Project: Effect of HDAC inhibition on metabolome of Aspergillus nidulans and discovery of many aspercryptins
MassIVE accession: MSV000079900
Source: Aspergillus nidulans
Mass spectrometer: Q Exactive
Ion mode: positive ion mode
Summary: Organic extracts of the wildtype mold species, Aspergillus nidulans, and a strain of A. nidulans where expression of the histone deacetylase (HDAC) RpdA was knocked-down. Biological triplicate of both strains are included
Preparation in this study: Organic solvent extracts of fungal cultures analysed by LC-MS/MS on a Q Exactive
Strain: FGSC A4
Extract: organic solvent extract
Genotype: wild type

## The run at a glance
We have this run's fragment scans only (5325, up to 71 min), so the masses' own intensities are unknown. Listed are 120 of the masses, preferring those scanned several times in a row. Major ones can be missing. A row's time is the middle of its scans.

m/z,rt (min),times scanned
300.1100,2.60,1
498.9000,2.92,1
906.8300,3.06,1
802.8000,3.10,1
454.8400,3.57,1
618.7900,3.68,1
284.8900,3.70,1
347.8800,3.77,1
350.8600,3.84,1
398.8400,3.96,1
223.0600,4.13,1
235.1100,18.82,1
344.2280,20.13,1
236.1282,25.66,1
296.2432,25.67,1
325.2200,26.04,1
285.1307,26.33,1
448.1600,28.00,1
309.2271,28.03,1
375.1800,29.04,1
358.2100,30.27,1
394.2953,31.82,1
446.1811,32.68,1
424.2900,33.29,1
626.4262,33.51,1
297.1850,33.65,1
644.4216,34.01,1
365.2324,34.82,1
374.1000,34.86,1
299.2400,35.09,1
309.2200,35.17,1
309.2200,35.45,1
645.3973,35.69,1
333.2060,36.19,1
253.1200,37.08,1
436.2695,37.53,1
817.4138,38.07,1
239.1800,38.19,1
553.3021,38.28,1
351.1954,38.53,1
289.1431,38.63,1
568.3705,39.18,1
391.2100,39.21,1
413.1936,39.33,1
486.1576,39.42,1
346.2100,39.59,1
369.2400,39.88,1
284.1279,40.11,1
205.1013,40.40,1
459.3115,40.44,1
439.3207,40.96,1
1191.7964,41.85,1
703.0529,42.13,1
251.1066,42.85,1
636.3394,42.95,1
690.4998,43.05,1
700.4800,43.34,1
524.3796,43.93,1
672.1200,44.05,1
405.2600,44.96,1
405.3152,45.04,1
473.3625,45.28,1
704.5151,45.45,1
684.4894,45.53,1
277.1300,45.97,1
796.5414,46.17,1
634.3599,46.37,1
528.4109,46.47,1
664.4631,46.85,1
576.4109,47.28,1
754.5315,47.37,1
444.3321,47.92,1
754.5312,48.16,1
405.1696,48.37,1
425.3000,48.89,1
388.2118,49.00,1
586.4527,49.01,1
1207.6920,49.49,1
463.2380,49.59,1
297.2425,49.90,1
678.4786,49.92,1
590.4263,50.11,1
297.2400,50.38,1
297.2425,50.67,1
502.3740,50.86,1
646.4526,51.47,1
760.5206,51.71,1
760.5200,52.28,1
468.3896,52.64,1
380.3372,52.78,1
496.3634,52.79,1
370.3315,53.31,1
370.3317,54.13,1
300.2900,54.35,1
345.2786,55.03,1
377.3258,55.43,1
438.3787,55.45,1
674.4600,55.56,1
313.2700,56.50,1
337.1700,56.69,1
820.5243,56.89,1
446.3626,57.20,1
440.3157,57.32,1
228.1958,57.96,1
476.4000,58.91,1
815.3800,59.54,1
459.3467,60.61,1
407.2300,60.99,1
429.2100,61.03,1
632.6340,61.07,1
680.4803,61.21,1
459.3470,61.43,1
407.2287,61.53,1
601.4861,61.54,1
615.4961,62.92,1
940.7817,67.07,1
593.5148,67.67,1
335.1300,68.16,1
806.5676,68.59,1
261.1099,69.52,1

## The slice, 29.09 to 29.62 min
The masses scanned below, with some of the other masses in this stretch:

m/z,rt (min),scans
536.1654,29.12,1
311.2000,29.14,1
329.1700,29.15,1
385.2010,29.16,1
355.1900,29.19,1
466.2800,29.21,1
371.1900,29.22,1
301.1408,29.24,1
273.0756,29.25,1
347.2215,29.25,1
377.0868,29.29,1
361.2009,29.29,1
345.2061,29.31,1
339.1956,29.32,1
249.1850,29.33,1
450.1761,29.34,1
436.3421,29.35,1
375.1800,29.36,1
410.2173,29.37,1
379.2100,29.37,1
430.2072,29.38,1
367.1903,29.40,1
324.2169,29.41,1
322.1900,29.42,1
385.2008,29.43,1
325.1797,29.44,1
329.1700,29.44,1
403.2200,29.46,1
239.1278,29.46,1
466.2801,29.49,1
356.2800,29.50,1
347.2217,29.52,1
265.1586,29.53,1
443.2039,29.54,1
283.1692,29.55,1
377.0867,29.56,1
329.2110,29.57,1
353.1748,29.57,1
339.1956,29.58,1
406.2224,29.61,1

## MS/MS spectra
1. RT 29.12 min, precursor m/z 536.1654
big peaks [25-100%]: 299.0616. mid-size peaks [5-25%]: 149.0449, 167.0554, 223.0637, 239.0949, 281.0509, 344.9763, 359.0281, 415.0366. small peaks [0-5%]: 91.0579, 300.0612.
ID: Likely siloxane background ion.

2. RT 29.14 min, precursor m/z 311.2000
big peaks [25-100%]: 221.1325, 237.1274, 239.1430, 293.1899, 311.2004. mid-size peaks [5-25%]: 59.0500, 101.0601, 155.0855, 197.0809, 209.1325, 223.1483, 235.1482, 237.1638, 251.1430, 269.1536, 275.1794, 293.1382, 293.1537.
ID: The ion is C21H27O2+.
Peak formulas, by exact mass:
  311.2004 C21H27O2+ (precursor)
  293.1899 C21H25O+ loss of H2O
  275.1794 C21H23+ loss of 2 H2O
  269.1536 C18H21O2+ loss of C3H6
  251.1430 C18H19O+ loss of C3H8O
  239.1430 C17H19O+ loss of C4H8O
  237.1638 C18H21+ loss of C3H6O2
  237.1274 C17H17O+ loss of C4H10O
  235.1482 C18H19+ loss of C3H8O2
  223.1483 C17H19+ loss of C4H8O2
  221.1325 C17H17+ loss of C4H10O2
  209.1325 C16H17+
  155.0855 C12H11+
  101.0601 C5H9O2+
  59.0500 C3H7O+

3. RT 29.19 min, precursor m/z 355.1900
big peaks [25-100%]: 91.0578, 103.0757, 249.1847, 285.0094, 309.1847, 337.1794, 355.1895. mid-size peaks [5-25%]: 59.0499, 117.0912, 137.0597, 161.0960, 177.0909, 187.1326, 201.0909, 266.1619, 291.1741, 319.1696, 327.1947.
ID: The ion is C22H27O4+.

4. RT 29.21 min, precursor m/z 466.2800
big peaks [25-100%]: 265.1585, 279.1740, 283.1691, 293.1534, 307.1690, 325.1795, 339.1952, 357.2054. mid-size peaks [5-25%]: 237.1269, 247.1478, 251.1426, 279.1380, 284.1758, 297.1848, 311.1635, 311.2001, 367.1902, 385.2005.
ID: C25H40NO7+; most likely C25H36O7 as [M+NH4]+. No structure assigned. Some main peaks are unassigned, so the spectrum may be mixed.

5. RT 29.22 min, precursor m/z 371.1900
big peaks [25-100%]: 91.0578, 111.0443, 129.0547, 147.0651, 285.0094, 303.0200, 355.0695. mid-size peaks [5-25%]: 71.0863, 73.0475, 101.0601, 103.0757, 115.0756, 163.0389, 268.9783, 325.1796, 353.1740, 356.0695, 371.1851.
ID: Likely metal adduct ion.

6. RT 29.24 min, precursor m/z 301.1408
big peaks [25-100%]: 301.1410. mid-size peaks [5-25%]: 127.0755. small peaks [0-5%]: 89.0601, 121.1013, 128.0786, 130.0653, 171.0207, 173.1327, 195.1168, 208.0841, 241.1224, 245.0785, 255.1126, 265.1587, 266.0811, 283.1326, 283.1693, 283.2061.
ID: C16H22NaO4+; most likely C16H22O4 as [M+Na]+. No structure assigned.

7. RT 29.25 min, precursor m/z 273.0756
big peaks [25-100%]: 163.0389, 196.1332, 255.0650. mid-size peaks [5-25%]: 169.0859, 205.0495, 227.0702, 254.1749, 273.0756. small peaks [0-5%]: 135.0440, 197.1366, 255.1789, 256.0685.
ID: C15H13O5+; most likely C15H12O5 as [M+H]+. No structure assigned. Class: Benzofurans.
Peak formulas, by exact mass:
  273.0756 C15H13O5+ (precursor)
  255.0650 C15H11O4+ loss of H2O
  227.0702 C14H11O3+ loss of CH2O2
  205.0495 C11H9O4+ loss of C4H4O
  163.0389 C9H7O3+
  135.0440 C8H7O2+
Structure candidates for C15H12O5 [M+H]+, most likely first:
  Isopestacin, Cc1cc(O)c2c(c1)C(c1c(O)cccc1O)OC2=O, p=0.19
  Cc1cc(O)c2c(c1)C(=O)OC2c1c(O)cccc1O, p=0.15
  1,6,10-trihydroxy-8-methyl-6H-benzo[c][1]benzoxepin-11-one, Cc1cc(O)c2c(c1)C(O)Oc1cccc(O)c1C2=O, p=0.05
  2,3-bis(furan-2-ylmethylidene)-4-oxopentanoic acid, CC(=O)C(=Cc1ccco1)C(=Cc1ccco1)C(=O)O, p=0.03
  not listed, p=0.58

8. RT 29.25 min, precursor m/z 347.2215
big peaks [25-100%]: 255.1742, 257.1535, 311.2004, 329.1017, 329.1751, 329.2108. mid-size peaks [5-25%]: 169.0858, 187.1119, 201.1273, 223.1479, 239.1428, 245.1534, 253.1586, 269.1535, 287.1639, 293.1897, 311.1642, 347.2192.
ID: The ion is C21H31O4+.
Peak formulas, by exact mass:
  347.2192 C21H31O4+ (precursor)
  311.2004 C21H27O2+ loss of 2 H2O
  293.1897 C21H25O+ loss of 3 H2O
  287.1639 C18H23O3+ loss of C3H8O
  269.1535 C18H21O2+
  257.1535 C17H21O2+ loss of C4H10O2
  255.1742 C18H23O+ loss of C3H8O3
  253.1586 C18H21O+
  245.1534 C16H21O2+
  201.1273 C14H17O+
  187.1119 C13H15O+
  169.0858 C9H13O3+
Structure candidates, most likely first:
  Corticosterone, CC12CCC(=O)C=C1CCC1C2C(O)CC2(C)C(C(=O)CO)CCC12 as [M+H]+, p=0.10
  Tetrahydrocortisone, CC12CCC(O)CC1CCC1C2C(=O)CC2(C)C1CCC2(O)C(=O)CO as [M+H-H2O]+, p=0.04
  6beta,11alpha-Dihydroxyprogesterone, CC(=O)C1CCC2C3CC(O)C4=CC(=O)CCC4(C)C3C(O)CC12C as [M+H]+, p=0.04
  not listed, p=0.82

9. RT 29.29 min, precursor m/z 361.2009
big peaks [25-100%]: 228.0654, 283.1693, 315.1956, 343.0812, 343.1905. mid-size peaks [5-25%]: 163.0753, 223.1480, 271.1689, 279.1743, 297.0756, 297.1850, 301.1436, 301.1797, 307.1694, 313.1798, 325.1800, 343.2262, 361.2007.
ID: C21H29O5+; most likely C21H28O5 as [M+H]+. No structure assigned.
Peak formulas, by exact mass:
  361.2007 C21H29O5+ (precursor)
  343.1905 C21H27O4+ loss of H2O
  325.1800 C21H25O3+ loss of 2 H2O
  315.1956 C20H27O3+ loss of CH2O2
  313.1798 C20H25O3+ loss of CH4O2
  307.1694 C21H23O2+ loss of 3 H2O
  301.1797 C19H25O3+ loss of C2H4O2
  301.1436 C18H21O4+ loss of C3H8O
  297.1850 C20H25O2+ loss of CH2O2 + H2O
  283.1693 C19H23O2+ loss of C2H6O3
  279.1743 C20H23O+
  223.1480 C17H19+
  163.0753 C10H11O2+
Structure candidates for C21H28O5 [M+H]+, most likely first:
  Cortisone, CC12CCC(=O)C=C1CCC1C2C(=O)CC2(C)C1CCC2(O)C(=O)CO, p=0.13
  not listed, p=0.87

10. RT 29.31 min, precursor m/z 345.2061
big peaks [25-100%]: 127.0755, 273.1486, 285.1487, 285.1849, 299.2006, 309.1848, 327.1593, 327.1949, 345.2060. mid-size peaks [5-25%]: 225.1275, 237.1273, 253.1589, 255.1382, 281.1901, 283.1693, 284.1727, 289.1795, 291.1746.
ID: The ion is C21H29O4+.
Peak formulas, by exact mass:
  345.2060 C21H29O4+ (precursor)
  309.1848 C21H25O2+ loss of 2 H2O
  299.2006 C20H27O2+ loss of CH2O2
  291.1746 C21H23O+ loss of 3 H2O
  285.1849 C19H25O2+ loss of C2H4O2
  285.1487 C18H21O3+ loss of C3H8O
  283.1693 C19H23O2+ loss of C2H6O2
  281.1901 C20H25O+ loss of CH2O2 + H2O
  273.1486 C17H21O3+ loss of C4H8O
  255.1382 C17H19O2+ loss of C4H10O2
  253.1589 C18H21O+ loss of C3H8O3
  225.1275 C16H17O+
  127.0755 C7H11O2+
Structure candidates, most likely first:
  Hydrocortisone, CC12CCC(=O)C=C1CCC1C2C(O)CC2(C)C1CCC2(O)C(=O)CO as [M+H-H2O]+, p=0.14
  Poststerone, CC(=O)C1CCC2(O)C3=CC(=O)C4CC(O)C(O)CC4(C)C3CCC12C as [M+H-H2O]+, p=0.09
  CC1OC2C(=O)C3C(CC=C4CC(O)CCC43C)C3C(=O)CC1C23C as [M+H]+, p=0.08
  21-Deoxycortisone, CC(=O)C1(O)CCC2C3CCC4=CC(=O)CCC4(C)C3C(=O)CC21C as [M+H]+, p=0.07
  Anecortave, CC12CCC(=O)C=C1CCC1C2=CCC2(C)C1CCC2(O)C(=O)CO as [M+H]+, p=0.06
  not listed, p=0.56

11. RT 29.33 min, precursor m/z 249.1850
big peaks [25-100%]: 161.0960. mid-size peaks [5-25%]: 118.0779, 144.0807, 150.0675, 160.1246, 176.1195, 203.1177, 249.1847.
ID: The ion is C16H25O2+.
Peak formulas, by exact mass:
  249.1847 C16H25O2+ (precursor)
  176.1195 C12H16O+•
  161.0960 C11H13O+ loss of C5H12O
  160.1246 C12H16+•
  150.0675 C9H10O2+•
  118.0779 C9H10+•

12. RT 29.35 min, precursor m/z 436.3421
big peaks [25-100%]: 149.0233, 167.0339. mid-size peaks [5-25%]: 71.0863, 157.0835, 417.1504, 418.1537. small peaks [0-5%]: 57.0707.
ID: C26H46NO4+; most likely C26H42O4 as [M+NH4]+. No structure assigned. Class: Benzene and substituted derivatives.
Peak formulas, by exact mass:
  167.0339 C8H7O4+
  149.0233 C8H5O3+
  71.0863 C5H11+
  57.0707 C4H9+
Structure candidates for C26H42O4 [M+NH4]+, most likely first:
  Dinonyl phthalate, CCCCCCCCCOC(=O)c1ccccc1C(=O)OCCCCCCCCC, p=0.11
  Octyl decyl phthalate, CCCCCCCCCCOC(=O)c1ccccc1C(=O)OCCCCCCCC, p=0.05
  1-O-heptyl 2-O-undecyl benzene-1,2-dicarboxylate, CCCCCCCCCCCOC(=O)c1ccccc1C(=O)OCCCCCCC, p=0.04
  bis(2-ethylheptyl) benzene-1,2-dicarboxylate, CCCCCC(CC)COC(=O)c1ccccc1C(=O)OCC(CC)CCCCC, p=0.03
  not listed, p=0.77

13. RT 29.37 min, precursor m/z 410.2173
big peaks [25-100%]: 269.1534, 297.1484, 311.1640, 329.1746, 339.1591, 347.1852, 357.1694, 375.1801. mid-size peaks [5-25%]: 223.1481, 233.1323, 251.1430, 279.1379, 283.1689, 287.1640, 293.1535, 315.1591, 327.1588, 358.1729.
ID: C21H32NO7+; most likely C21H28O7 as [M+NH4]+. No structure assigned.
Peak formulas, by exact mass:
  375.1801 C21H27O6+ loss of H2O + NH3
  357.1694 C21H25O5+ loss of 2 H2O + NH3
  347.1852 C20H27O5+ loss of CH5NO2
  339.1591 C21H23O4+
  329.1746 C20H25O4+
  327.1588 C20H23O4+
  315.1591 C19H23O4+
  311.1640 C20H23O3+
  297.1484 C19H21O3+
  293.1535 C20H21O2+
  287.1640 C18H23O3+
  279.1379 C19H19O2+
  269.1534 C18H21O2+
  251.1430 C18H19O+
  233.1323 C18H17+
  223.1481 C17H19+

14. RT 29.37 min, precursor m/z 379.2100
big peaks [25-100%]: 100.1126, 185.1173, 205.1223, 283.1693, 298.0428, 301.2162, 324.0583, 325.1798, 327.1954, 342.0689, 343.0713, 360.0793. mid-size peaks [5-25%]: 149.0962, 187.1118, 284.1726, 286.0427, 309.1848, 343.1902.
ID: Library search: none. No confident formula. Precursor loses 2 H2O to 343.1902, 3 H2O to 325.1798. Small ions: 149.0962 C10H13O+, 100.1126 C6H14N+.

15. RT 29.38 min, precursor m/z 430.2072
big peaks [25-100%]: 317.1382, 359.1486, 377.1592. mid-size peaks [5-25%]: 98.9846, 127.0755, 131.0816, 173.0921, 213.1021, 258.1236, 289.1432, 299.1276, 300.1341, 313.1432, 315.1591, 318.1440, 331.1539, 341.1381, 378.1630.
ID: C20H32NO9+; most likely C20H28O9 as [M+NH4]+. No structure assigned.
Peak formulas, by exact mass:
  377.1592 C20H25O7+ loss of 2 H2O + NH3
  359.1486 C20H23O6+
  341.1381 C20H21O5+
  331.1539 C19H23O5+
  317.1382 C18H21O5+
  315.1591 C19H23O4+
  313.1432 C19H21O4+
  299.1276 C18H19O4+
  289.1432 C17H21O4+
  127.0755 C7H11O2+

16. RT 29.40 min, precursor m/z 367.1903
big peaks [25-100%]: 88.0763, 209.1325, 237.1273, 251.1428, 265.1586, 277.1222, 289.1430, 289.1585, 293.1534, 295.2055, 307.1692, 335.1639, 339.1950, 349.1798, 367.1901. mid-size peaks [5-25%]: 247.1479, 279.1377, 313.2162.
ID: The ion is C23H27O4+.
Peak formulas, by exact mass:
  367.1901 C23H27O4+ (precursor)
  349.1798 C23H25O3+ loss of H2O
  335.1639 C22H23O3+ loss of CH4O
  307.1692 C21H23O2+ loss of C2H4O2
  295.2055 C21H27O+ loss of C2O3
  293.1534 C20H21O2+ loss of C3H6O2
  289.1585 C21H21O+ loss of C2H6O3
  279.1377 C19H19O2+ loss of C4H8O2
  277.1222 C19H17O2+ loss of C4H10O2
  265.1586 C19H21O+
  251.1428 C18H19O+
  247.1479 C19H19+
  237.1273 C17H17O+
  209.1325 C16H17+

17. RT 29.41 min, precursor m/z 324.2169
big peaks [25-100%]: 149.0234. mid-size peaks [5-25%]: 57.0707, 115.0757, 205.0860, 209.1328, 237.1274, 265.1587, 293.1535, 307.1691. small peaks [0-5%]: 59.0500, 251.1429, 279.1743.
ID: The ion is C18H30NO4+. Class: Benzene and substituted derivatives.
Peak formulas, by exact mass:
  209.1328 C16H17+
  149.0234 C8H5O3+
  115.0757 C6H11O2+
  59.0500 C3H7O+
  57.0707 C4H9+

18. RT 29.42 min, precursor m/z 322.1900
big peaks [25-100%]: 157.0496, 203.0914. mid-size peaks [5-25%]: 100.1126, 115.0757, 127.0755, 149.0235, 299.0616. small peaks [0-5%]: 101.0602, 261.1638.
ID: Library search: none. No confident formula. Small ions: 127.0755 C7H11O2+, 115.0757 C6H11O2+, 100.1126 C6H14N+.

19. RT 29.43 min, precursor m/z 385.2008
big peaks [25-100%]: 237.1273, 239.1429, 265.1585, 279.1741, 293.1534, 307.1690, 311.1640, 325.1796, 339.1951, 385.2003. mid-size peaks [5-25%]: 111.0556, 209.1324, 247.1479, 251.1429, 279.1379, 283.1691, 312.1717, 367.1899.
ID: The ion is C23H29O5+.
Peak formulas, by exact mass:
  385.2003 C23H29O5+ (precursor)
  325.1796 C21H25O3+ loss of C2H4O2
  312.1717 C20H24O3+•
  311.1640 C20H23O3+ loss of C3H6O2
  307.1690 C21H23O2+ loss of C2H6O3
  293.1534 C20H21O2+ loss of C3H8O3
  283.1691 C19H23O2+
  279.1741 C20H23O+
  279.1379 C19H19O2+
  265.1585 C19H21O+
  251.1429 C18H19O+
  247.1479 C19H19+
  239.1429 C17H19O+
  237.1273 C17H17O+
  209.1324 C16H17+

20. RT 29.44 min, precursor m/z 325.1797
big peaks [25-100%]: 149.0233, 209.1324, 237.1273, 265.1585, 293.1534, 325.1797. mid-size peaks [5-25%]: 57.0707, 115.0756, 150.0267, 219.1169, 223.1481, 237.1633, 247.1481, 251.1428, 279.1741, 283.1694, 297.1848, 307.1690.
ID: The ion is C21H25O3+.
Peak formulas, by exact mass:
  325.1797 C21H25O3+ (precursor)
  307.1690 C21H23O2+ loss of H2O
  297.1848 C20H25O2+ loss of CO
  293.1534 C20H21O2+ loss of CH4O
  283.1694 C19H23O2+ loss of C2H2O
  279.1741 C20H23O+ loss of CH2O2
  265.1585 C19H21O+ loss of C2H4O2
  251.1428 C18H19O+ loss of C3H6O2
  247.1481 C19H19+ loss of C2H6O3
  237.1273 C17H17O+ loss of C4H8O2
  223.1481 C17H19+
  219.1169 C17H15+
  209.1324 C16H17+
  149.0233 C8H5O3+
  115.0756 C6H11O2+
  57.0707 C4H9+

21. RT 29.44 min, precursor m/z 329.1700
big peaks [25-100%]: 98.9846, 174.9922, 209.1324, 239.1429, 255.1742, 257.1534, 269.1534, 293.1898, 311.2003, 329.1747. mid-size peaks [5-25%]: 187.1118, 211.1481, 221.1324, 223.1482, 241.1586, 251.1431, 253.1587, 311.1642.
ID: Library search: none. No confident formula.

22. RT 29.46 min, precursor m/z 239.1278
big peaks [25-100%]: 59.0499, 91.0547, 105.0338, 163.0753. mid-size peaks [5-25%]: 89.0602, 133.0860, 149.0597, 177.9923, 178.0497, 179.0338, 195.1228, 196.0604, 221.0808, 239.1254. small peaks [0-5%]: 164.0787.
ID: C13H19O4+; most likely C13H18O4 as [M+H]+. No structure assigned. Class: Benzene and substituted derivatives.
Peak formulas, by exact mass:
  163.0753 C10H11O2+ loss of C3H8O2
  149.0597 C9H9O2+ loss of C4H10O2
  133.0860 C6H13O3+
  105.0338 C7H5O+
  91.0547 C7H7+
  89.0602 C4H9O2+
  59.0499 C3H7O+

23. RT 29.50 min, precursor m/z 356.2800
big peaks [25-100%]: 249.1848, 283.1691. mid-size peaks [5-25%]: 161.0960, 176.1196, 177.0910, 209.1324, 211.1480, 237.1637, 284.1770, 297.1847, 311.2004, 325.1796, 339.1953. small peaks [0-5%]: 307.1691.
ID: Tentative composition C20H38NO4+. This scan alone may not settle the call. Some main peaks are unassigned, so the spectrum may be mixed.

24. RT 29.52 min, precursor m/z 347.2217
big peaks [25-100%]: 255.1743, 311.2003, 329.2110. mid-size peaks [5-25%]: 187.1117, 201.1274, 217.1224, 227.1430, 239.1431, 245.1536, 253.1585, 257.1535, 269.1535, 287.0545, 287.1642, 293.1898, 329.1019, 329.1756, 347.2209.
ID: C21H31O4+; most likely C21H30O4 as [M+H]+. No structure assigned.
Peak formulas, by exact mass:
  347.2209 C21H31O4+ (precursor)
  329.2110 C21H29O3+ loss of H2O
  311.2003 C21H27O2+ loss of 2 H2O
  293.1898 C21H25O+ loss of 3 H2O
  287.1642 C18H23O3+ loss of C3H8O
  269.1535 C18H21O2+
  257.1535 C17H21O2+ loss of C4H10O2
  255.1743 C18H23O+ loss of C3H8O3
  253.1585 C18H21O+
  245.1536 C16H21O2+
  227.1430 C16H19O+
  217.1224 C14H17O2+
  201.1274 C14H17O+
  187.1117 C13H15O+
Structure candidates for C21H30O4 [M+H]+, most likely first:
  CC12CCC(=O)CC1=CCC1C2C(O)CC2(C)C(C(=O)CO)CCC12, p=0.39
  C=C1CCC(O)CC1=CC=C1CC(O)CC2(C)C(C(=O)CO)CCC12, p=0.04
  CC(=O)C1CCC2C3=CC(=O)C4CC(O)CCC4(C)C3C(O)CC12C, p=0.03
  not listed, p=0.54

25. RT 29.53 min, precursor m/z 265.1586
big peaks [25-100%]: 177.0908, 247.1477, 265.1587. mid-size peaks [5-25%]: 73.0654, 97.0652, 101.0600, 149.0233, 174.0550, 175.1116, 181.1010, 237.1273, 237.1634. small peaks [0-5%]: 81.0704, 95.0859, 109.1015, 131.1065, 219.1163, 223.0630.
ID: Tentative composition C19H21O+.

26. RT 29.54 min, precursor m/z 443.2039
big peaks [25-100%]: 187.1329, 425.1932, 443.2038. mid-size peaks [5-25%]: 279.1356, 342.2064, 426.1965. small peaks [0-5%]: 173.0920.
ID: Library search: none. Ranked ion formulas (unconfirmed): C20H31N2O9+ 0.13.

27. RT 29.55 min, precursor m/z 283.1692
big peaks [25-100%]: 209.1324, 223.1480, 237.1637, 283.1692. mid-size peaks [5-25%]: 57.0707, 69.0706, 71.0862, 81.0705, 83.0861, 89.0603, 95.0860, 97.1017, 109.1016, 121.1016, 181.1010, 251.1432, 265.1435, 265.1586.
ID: The ion is C19H23O2+.
Peak formulas, by exact mass:
  283.1692 C19H23O2+ (precursor)
  265.1586 C19H21O+ loss of H2O
  251.1432 C18H19O+ loss of CH4O
  237.1637 C18H21+ loss of CH2O2
  223.1480 C17H19+ loss of C2H4O2
  209.1324 C16H17+ loss of C3H6O2
  181.1010 C14H13+
  121.1016 C9H13+
  109.1016 C8H13+
  97.1017 C7H13+
  95.0860 C7H11+
  83.0861 C6H11+
  81.0705 C6H9+
  71.0862 C5H11+
  69.0706 C5H9+
  57.0707 C4H9+

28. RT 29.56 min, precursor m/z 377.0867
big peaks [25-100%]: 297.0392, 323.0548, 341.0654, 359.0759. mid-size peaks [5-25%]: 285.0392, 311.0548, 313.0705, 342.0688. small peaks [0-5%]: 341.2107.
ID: C18H17O9+; most likely C18H16O9 as [M+H]+. No structure assigned.
Peak formulas, by exact mass:
  359.0759 C18H15O8+ loss of H2O
  341.0654 C18H13O7+ loss of 2 H2O
  323.0548 C18H11O6+ loss of 3 H2O
  313.0705 C17H13O6+ loss of CH2O2 + H2O
  311.0548 C17H11O6+
  297.0392 C16H9O6+
  285.0392 C15H9O6+ loss of C3H8O3
Structure candidates for C18H16O9 [M+H]+, most likely first:
  O=C1c2cc(O)cc(O)c2C(=O)c2c1cc(O)c(C(CO)C(O)CO)c2O (in silico), p=0.14
  not listed, p=0.86

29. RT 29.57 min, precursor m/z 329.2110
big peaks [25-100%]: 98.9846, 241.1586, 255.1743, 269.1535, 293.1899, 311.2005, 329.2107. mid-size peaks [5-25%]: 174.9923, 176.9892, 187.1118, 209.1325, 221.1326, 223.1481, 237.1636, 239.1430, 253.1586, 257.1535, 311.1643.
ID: The ion is C21H29O3+.
Peak formulas, by exact mass:
  329.2107 C21H29O3+ (precursor)
  311.2005 C21H27O2+ loss of H2O
  293.1899 C21H25O+ loss of 2 H2O
  269.1535 C18H21O2+ loss of C3H8O
  257.1535 C17H21O2+ loss of C4H8O
  255.1743 C18H23O+ loss of C3H6O2
  253.1586 C18H21O+ loss of C3H8O2
  241.1586 C17H21O+ loss of C4H8O2
  239.1430 C17H19O+ loss of C4H10O2
  237.1636 C18H21+ loss of C3H8O3
  223.1481 C17H19+
  209.1325 C16H17+
  187.1118 C13H15O+

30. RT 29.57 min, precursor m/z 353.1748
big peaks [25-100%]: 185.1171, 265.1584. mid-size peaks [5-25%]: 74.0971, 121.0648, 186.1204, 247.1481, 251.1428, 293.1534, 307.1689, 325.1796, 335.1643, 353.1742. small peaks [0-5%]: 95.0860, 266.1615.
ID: Tentative composition C22H25O4+.

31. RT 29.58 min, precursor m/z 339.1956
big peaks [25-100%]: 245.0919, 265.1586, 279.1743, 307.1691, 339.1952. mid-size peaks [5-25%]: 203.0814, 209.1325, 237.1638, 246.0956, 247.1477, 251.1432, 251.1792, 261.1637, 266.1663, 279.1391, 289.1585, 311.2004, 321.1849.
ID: The ion is C22H27O3+.
Peak formulas, by exact mass:
  339.1952 C22H27O3+ (precursor)
  321.1849 C22H25O2+ loss of H2O
  311.2004 C21H27O2+ loss of CO
  307.1691 C21H23O2+ loss of CH4O
  289.1585 C21H21O+
  279.1743 C20H23O+ loss of C2H4O2
  279.1391 C19H19O2+ loss of C3H8O
  266.1663 C19H22O+•
  265.1586 C19H21O+ loss of C3H6O2
  261.1637 C20H21+ loss of C2H6O3
  251.1792 C19H23+ loss of C3H4O3
  251.1432 C18H19O+ loss of C4H8O2
  237.1638 C18H21+
  209.1325 C16H17+

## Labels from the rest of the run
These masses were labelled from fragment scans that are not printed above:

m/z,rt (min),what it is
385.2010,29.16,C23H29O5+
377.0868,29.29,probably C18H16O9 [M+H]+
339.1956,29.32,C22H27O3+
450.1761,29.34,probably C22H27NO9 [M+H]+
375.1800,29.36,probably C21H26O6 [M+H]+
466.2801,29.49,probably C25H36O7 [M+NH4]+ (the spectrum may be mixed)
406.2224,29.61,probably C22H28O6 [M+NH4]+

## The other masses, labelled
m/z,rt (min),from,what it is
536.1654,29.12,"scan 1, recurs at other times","probably a siloxane background ion (perhaps background, or a peak's tail)"
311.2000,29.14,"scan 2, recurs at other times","C21H27O2+ (perhaps background, or a peak's tail)"
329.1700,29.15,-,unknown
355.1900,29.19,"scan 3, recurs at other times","probably C22H27O4+ (perhaps background, or a peak's tail)"
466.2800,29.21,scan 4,probably C25H36O7 [M+NH4]+ (the spectrum may be mixed)
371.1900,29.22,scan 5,probably a metal adduct ion
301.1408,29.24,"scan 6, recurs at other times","probably C16H22O4 [M+Na]+ (perhaps background, or a peak's tail)"
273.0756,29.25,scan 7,probably C15H12O5 [M+H]+
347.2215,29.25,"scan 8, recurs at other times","C21H31O4+ (perhaps background, or a peak's tail)"
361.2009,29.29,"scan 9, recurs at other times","probably C21H28O5 [M+H]+ (perhaps background, or a peak's tail)"
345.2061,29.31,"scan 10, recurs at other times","C21H29O4+ (perhaps background, or a peak's tail)"
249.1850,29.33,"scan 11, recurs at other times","C16H25O2+ (perhaps background, or a peak's tail)"
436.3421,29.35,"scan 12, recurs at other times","probably C26H42O4 [M+NH4]+ (perhaps background, or a peak's tail)"
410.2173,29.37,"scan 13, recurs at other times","probably C21H28O7 [M+NH4]+ (perhaps background, or a peak's tail)"
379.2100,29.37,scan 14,unknown
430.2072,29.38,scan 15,probably C20H28O9 [M+NH4]+
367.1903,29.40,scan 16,C23H27O4+
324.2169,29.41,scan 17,C18H30NO4+
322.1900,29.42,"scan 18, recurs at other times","unknown (perhaps background, or a peak's tail)"
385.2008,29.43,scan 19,C23H29O5+
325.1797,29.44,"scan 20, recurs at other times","C21H25O3+ (perhaps background, or a peak's tail)"
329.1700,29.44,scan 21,unknown
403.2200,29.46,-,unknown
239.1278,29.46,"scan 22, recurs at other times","probably C13H18O4 [M+H]+ (perhaps background, or a peak's tail)"
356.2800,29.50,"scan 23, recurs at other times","tentatively C20H38NO4+ (the spectrum may be mixed) (perhaps background, or a peak's tail)"
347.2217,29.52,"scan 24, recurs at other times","probably C21H30O4 [M+H]+ (perhaps background, or a peak's tail)"
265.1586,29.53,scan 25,tentatively C19H21O+
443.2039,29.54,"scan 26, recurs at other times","unknown (perhaps background, or a peak's tail)"
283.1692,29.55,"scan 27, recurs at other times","C19H23O2+ (perhaps background, or a peak's tail)"
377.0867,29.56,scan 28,probably C18H16O9 [M+H]+
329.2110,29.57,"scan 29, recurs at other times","C21H29O3+ (perhaps background, or a peak's tail)"
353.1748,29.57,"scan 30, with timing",probably [M+H-2H2O]+ of the molecule that gives 406.2224 (C22H28O6)
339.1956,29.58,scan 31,C22H27O3+

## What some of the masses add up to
- At 29.61 min, 2 masses probably come from one molecule, C22H28O6: 406.2224 [M+NH4]+ and 353.1748 [M+H-2H2O]+.